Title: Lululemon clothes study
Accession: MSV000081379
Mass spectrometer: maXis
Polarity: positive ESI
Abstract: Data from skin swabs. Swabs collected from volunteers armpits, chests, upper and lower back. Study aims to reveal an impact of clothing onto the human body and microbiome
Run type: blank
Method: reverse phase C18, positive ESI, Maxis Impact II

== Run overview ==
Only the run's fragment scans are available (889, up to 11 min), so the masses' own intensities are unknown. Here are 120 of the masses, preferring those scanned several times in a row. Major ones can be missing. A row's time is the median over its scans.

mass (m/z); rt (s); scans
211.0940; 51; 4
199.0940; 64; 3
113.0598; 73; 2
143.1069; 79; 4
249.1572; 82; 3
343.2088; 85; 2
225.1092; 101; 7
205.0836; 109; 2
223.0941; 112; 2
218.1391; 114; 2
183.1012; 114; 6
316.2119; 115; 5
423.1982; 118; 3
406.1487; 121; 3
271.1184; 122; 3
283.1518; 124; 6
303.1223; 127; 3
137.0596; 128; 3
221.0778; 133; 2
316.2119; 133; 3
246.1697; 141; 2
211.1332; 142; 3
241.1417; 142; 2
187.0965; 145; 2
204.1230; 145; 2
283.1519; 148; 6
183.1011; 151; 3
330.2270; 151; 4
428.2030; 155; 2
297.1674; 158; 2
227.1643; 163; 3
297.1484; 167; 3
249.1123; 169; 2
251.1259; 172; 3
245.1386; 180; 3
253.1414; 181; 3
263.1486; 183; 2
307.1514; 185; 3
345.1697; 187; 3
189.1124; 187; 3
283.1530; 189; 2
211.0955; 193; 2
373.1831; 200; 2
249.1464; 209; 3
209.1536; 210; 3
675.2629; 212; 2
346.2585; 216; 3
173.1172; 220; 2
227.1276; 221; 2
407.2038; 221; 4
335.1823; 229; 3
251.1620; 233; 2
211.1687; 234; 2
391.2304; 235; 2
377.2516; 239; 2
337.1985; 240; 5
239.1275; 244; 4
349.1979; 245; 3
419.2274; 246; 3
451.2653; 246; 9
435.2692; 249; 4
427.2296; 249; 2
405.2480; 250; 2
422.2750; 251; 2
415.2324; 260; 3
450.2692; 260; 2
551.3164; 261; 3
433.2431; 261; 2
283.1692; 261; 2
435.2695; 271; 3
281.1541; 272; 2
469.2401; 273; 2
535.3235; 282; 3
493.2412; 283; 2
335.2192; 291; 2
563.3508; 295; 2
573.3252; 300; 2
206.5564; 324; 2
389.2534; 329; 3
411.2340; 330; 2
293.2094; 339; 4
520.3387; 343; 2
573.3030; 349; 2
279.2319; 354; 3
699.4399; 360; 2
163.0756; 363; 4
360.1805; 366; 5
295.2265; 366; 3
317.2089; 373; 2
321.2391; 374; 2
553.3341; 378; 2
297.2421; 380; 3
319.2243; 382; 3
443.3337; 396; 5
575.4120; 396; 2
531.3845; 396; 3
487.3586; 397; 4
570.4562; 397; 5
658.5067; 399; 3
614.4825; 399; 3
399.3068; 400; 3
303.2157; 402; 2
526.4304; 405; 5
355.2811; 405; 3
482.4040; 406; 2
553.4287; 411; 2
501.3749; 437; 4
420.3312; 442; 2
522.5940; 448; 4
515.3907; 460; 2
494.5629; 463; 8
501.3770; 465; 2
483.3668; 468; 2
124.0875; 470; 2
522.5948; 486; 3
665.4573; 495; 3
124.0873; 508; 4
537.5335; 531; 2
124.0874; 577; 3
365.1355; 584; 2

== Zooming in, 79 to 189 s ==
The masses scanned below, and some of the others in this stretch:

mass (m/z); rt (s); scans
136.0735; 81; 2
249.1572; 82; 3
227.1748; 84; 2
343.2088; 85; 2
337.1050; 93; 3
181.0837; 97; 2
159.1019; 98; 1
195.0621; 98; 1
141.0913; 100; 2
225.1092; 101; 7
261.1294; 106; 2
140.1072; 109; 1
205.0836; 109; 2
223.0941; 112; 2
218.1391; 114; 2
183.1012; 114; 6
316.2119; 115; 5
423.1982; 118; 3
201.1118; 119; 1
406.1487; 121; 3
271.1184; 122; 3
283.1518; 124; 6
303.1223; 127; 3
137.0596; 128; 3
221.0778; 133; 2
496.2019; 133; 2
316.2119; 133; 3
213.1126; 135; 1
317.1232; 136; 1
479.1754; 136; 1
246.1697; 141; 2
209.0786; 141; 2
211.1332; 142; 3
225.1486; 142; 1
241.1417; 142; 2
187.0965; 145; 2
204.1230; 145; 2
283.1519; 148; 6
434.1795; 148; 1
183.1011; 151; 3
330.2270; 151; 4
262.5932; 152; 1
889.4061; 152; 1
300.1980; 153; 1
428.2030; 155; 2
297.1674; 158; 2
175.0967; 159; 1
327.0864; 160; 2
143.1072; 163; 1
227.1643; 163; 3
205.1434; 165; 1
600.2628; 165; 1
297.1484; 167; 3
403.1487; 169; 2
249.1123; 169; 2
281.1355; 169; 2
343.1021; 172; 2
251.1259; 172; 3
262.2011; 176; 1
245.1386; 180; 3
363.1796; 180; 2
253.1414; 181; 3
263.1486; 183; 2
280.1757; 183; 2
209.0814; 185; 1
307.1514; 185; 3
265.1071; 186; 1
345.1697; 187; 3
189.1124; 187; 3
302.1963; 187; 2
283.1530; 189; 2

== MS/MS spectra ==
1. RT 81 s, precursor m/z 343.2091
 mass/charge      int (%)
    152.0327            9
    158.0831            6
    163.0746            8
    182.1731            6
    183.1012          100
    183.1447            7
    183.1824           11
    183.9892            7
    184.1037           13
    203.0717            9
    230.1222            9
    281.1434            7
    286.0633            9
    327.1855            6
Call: Ion formula C16H32NaO6+; adduct and structure open. A better scan would help confirm this. (p = 0.95)

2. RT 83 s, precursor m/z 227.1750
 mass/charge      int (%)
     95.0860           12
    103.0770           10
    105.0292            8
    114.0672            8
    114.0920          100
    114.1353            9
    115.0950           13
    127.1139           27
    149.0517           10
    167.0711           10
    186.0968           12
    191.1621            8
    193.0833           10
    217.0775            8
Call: Best ion formula, uncertain: C12H23N2O2+. (p = 0.54)

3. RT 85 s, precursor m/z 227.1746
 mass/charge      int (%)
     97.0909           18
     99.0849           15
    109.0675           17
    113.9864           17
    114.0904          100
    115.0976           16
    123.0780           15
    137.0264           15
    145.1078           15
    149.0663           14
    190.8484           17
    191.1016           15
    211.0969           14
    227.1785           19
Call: Best ion formula, uncertain: C12H23N2O2+.

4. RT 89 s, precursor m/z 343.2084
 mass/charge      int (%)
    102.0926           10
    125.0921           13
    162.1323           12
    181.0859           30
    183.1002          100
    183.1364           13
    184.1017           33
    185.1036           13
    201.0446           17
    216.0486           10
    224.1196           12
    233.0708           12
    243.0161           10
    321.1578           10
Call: Ion formula C16H32NaO6+; adduct and structure open. A better scan would help confirm this. (p = 0.95)

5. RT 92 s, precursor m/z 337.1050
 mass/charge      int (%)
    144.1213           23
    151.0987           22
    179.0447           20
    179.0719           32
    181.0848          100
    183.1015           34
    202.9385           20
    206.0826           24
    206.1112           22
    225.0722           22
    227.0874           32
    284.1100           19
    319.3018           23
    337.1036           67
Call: Best ion formula, uncertain: C18H18NaO5+. This ion alone may not settle the call.

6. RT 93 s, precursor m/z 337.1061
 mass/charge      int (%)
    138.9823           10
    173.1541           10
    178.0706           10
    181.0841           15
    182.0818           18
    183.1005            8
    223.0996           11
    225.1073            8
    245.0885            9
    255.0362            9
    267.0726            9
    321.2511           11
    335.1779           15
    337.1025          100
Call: Ion formula C18H18NaO5+; adduct and structure open. This ion alone may not settle the call.

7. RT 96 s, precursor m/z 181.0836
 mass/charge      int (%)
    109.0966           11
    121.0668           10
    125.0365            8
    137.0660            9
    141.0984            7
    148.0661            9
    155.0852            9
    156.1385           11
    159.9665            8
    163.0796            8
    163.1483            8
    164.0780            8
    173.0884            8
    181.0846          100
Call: Best ion formula, uncertain: C8H14NaO3+. This ion alone may not settle the call.

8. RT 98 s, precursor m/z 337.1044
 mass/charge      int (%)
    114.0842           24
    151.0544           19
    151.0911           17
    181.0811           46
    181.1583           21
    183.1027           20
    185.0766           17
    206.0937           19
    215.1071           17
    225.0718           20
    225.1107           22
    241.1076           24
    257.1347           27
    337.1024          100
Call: Best ion formula, uncertain: C18H18NaO5+. This ion alone may not settle the call.

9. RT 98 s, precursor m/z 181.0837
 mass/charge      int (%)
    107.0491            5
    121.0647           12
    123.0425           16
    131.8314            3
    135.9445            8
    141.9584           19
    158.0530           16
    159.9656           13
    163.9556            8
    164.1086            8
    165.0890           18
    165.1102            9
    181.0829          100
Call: Best ion formula, uncertain: C8H14NaO3+. This ion alone may not settle the call.

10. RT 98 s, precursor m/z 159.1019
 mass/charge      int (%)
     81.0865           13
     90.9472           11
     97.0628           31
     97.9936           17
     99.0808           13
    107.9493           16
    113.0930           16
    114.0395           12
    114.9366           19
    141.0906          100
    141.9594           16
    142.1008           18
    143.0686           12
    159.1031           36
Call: Likely formula C8H14O3 ([M+H]+, ion C8H15O3+).

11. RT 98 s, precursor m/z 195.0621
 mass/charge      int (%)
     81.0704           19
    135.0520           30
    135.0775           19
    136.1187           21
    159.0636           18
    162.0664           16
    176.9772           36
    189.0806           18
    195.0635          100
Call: Best ion formula, uncertain: C8H12NaO4+. A better scan would help confirm this.

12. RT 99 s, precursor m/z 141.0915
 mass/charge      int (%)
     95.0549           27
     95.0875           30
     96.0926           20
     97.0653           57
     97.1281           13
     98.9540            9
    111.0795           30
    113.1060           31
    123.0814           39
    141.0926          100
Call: Best ion formula, uncertain: C8H13O2+. (p = 0.88).
Ranked candidates for C8H12O2 [M+H]+:
- 7a-methyl-2,3,3a,4-tetrahydrofuro[2,3-b]pyran, CC12OC=CCC1CCO2 (16%)
- 6,6-dimethyl-2,3-dihydropyran-3-carbaldehyde, CC1(C)C=CC(C=O)CO1 (9%)
- 5-oxooct-6-enal, CC=CC(=O)CCCC=O (5%)
- none of these (70%)

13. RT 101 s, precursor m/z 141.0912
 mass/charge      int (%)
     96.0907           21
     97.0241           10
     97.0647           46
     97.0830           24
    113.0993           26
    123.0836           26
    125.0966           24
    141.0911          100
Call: Ion formula C8H13O2+; adduct and structure open.

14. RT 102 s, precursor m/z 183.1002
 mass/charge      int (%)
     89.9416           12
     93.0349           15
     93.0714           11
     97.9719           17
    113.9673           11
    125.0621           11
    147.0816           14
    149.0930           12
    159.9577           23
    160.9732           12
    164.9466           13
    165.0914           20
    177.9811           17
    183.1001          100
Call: Ion formula C10H15O3+; adduct and structure open. A better scan would help confirm this.

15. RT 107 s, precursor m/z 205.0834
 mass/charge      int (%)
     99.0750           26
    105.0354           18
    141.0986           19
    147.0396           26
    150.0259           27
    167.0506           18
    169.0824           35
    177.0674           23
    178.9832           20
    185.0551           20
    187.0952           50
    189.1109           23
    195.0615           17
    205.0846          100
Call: Best ion formula, uncertain: C10H14NaO3+. This ion alone may not settle the call. Some main peaks are unassigned, so the spectrum may be mixed.

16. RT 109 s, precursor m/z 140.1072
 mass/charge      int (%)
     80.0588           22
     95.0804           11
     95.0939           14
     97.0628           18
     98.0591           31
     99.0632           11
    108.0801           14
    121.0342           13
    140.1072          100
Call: Best ion formula, uncertain: C8H14NO+.

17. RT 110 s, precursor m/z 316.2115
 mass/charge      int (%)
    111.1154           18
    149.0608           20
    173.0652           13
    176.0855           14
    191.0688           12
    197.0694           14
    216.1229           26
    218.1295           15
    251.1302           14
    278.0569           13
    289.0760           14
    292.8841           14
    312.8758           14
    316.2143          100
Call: Best ion formula, uncertain: C16H30NO5+. A better scan would help confirm this.

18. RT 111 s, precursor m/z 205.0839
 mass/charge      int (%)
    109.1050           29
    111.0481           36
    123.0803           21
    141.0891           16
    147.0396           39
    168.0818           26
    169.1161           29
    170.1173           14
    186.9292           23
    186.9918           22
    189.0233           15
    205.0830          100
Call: Ion formula C10H14NaO3+; adduct and structure open. This ion alone may not settle the call. Some main peaks are unassigned, so the spectrum may be mixed.

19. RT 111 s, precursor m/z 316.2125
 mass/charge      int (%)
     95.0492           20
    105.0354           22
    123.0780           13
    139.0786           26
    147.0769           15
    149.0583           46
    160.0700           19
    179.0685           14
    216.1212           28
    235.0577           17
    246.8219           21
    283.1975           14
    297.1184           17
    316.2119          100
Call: Best ion formula, uncertain: C16H30NO5+. A better scan would help confirm this.

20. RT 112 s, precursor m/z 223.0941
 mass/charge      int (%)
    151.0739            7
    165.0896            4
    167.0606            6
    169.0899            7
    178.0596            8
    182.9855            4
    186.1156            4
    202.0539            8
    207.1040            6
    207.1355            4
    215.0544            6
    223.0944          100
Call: Best ion formula, uncertain: C10H16NaO4+. A better scan would help confirm this.

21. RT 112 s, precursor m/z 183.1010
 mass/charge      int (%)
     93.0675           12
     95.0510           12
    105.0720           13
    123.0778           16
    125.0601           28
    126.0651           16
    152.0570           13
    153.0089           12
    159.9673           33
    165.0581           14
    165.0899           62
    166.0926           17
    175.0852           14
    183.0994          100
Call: Likely formula C10H14O3 ([M+H]+, ion C10H15O3+).

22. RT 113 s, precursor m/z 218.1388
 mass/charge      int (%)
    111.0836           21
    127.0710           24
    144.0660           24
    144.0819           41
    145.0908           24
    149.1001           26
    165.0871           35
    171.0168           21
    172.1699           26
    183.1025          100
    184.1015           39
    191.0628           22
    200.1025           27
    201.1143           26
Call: Best ion formula, uncertain: C10H20NO4+. Some main peaks are unassigned, so the spectrum may be mixed.

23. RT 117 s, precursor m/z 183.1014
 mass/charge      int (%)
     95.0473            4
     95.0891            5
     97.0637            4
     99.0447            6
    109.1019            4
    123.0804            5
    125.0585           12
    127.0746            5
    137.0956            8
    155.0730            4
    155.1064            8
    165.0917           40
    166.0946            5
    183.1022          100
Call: Ion formula C10H15O3+; adduct and structure open. (p = 1.00)

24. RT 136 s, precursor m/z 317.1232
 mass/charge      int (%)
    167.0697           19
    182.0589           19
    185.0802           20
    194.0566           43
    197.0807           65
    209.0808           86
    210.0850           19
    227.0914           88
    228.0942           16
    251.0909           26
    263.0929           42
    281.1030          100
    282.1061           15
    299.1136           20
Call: Ion formula C14H21O8+; adduct and structure open. Possibly formed in the source. (p = 1.00)

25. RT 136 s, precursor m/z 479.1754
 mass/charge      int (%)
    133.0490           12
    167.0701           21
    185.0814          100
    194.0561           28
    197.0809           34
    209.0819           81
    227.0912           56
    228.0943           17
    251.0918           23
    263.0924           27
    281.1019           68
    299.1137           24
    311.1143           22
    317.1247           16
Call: Formula C20H30O13, ion [M+H]+. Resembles Kelampayoside A (COc1cc(OC2OC(COC3OCC(O)(CO)C3O)C(O)C(O)C2O)cc(OC)c1OC) but not peak for peak; possibly an isomer. Could also be 2-[(3,4,5-trihydroxyoxan-2-yl)oxymethyl]-6-(3,4,5-trimethoxyphenoxy)oxane-3,4,5-triol (COc1cc(OC2OC(COC3OCC(O)C(O)C3O)C(O)C(O)C2O)cc(OC)c1OC). Belongs to Organooxygen compounds.

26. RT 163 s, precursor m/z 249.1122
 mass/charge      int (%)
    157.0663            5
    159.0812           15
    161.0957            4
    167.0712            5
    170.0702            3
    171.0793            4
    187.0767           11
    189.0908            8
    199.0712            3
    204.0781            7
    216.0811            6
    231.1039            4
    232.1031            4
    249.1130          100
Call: Ion formula C14H17O4+; adduct and structure open. (p = 0.98)

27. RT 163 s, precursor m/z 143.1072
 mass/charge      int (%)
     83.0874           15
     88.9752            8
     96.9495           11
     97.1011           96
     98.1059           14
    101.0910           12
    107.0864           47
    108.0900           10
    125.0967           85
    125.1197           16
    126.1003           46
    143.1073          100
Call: Likely formula C8H14O2 ([M+H]+, ion C8H15O2+). (p = 0.95). Class: Lactones.
Ranked candidates for C8H14O2 [M+H]+:
- CCCC1CCCC(=O)O1 (21%)
- gamma-Octanolactone, CCCCC1CCC(=O)O1 (12%)
- none of these (67%)

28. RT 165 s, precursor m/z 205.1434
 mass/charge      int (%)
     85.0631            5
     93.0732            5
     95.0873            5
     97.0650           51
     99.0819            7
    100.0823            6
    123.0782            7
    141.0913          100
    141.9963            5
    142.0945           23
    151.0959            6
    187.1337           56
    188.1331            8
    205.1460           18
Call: Likely formula C10H20O4 ([M+H]+, ion C10H21O4+). (p = 0.95)

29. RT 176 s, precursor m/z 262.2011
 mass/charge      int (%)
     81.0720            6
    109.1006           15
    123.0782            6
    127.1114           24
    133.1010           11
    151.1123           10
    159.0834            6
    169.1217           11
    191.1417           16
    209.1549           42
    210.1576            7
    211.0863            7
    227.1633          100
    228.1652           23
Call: Likely formula C13H24O4 ([M+NH4]+, ion C13H28NO4+). (p = 0.92)

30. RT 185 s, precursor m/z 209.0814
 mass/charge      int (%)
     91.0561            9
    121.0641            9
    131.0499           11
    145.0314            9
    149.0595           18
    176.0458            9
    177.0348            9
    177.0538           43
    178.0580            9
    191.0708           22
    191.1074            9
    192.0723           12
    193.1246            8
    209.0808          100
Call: Ion formula C11H13O4+; adduct and structure open. (p = 1.00).
Ranked candidates for C11H12O4 [M+H]+:
- Sinapaldehyde, COc1cc(C=CC=O)cc(OC)c1O (24%)
- none of these (76%)

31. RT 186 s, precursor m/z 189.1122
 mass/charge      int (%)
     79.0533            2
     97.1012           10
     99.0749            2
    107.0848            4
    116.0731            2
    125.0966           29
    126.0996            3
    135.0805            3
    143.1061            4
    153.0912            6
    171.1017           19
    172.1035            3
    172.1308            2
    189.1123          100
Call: C9H16O4, [M+H]+: Azelaic acid or an isomer (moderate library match). O=C(O)CCCCCCCC(=O)O Shorthand FA 9:1;O2.

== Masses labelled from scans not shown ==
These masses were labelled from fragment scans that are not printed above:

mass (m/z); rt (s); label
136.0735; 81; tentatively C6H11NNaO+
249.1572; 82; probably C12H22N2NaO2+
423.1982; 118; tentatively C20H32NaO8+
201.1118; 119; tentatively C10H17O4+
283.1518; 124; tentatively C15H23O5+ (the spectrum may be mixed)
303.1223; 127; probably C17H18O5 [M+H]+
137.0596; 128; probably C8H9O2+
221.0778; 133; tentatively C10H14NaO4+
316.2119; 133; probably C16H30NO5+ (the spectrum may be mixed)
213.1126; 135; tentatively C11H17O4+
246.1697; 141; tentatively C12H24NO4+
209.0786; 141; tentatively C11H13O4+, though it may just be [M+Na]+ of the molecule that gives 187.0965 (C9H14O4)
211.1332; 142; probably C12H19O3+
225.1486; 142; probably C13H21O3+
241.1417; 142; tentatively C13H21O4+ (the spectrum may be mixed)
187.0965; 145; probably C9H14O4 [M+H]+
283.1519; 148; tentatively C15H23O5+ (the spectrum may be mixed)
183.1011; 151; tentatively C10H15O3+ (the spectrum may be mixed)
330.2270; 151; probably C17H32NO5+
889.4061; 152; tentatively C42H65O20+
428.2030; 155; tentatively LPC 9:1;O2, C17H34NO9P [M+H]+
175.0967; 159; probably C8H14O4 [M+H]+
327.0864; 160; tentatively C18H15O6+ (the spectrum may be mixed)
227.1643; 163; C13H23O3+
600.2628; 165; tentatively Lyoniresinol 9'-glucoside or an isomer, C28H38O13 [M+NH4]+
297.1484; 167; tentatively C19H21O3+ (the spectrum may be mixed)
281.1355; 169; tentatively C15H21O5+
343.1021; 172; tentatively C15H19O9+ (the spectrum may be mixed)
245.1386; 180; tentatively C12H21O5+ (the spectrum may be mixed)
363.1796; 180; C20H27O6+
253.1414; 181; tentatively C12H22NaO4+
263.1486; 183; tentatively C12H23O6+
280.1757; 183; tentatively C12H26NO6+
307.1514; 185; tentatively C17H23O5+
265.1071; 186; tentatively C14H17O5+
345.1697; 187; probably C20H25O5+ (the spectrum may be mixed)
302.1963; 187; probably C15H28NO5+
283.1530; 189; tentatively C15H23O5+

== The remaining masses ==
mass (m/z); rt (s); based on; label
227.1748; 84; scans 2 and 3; tentatively C12H23N2O2+
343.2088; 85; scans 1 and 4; probably C16H32NaO6+
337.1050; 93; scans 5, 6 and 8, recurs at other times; tentatively C18H18NaO5+ (perhaps background, or a peak's tail)
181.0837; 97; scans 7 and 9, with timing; probably [M+Na]+ of the molecule that gives 159.1019 (C8H14O3)
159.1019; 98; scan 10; probably C8H14O3 [M+H]+
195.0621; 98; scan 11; tentatively C8H12NaO4+
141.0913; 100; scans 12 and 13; tentatively C8H13O2+
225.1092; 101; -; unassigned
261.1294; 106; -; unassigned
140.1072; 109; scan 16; tentatively C8H14NO+
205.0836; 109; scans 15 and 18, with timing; probably [M+Na]+ of the molecule that gives 183.1012 (C10H14O3)
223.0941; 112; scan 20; tentatively C10H16NaO4+
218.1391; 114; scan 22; tentatively C10H20NO4+ (the spectrum may be mixed)
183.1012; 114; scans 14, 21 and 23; probably C10H14O3 [M+H]+
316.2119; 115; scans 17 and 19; tentatively C16H30NO5+
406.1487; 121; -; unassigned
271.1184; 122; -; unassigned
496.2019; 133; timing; probably [M+NH4]+ of the molecule that gives 479.1754 (tentatively Kelampayoside A or an isomer)
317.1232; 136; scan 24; C14H21O8+
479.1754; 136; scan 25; tentatively Kelampayoside A or an isomer, C20H30O13 [M+H]+
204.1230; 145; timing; probably [M+NH4]+ of the molecule that gives 187.0965 (C9H14O4)
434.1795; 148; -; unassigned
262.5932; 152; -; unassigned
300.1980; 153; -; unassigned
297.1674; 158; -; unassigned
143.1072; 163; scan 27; probably C8H14O2 [M+H]+
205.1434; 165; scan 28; probably C10H20O4 [M+H]+
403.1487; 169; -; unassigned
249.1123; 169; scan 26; C14H17O4+
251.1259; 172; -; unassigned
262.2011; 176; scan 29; probably C13H24O4 [M+NH4]+
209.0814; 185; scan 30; C11H13O4+
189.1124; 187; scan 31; tentatively Azelaic acid or an isomer, C9H16O4 [M+H]+

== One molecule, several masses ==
- At 98 s, 2 masses probably come from one molecule, C8H14O3: 159.1019 [M+H]+ and 181.0837 [M+Na]+.
- At 114 s, 2 masses probably come from one molecule, C10H14O3: 183.1012 [M+H]+ and 205.0836 [M+Na]+.
- At 136 s, 2 masses probably come from one molecule, tentatively Kelampayoside A or an isomer (C20H30O13): 479.1754 [M+H]+ and 496.2019 [M+NH4]+.
- At 145 s, 2 masses probably come from one molecule, C9H14O4: 187.0965 [M+H]+ and 204.1230 [M+NH4]+.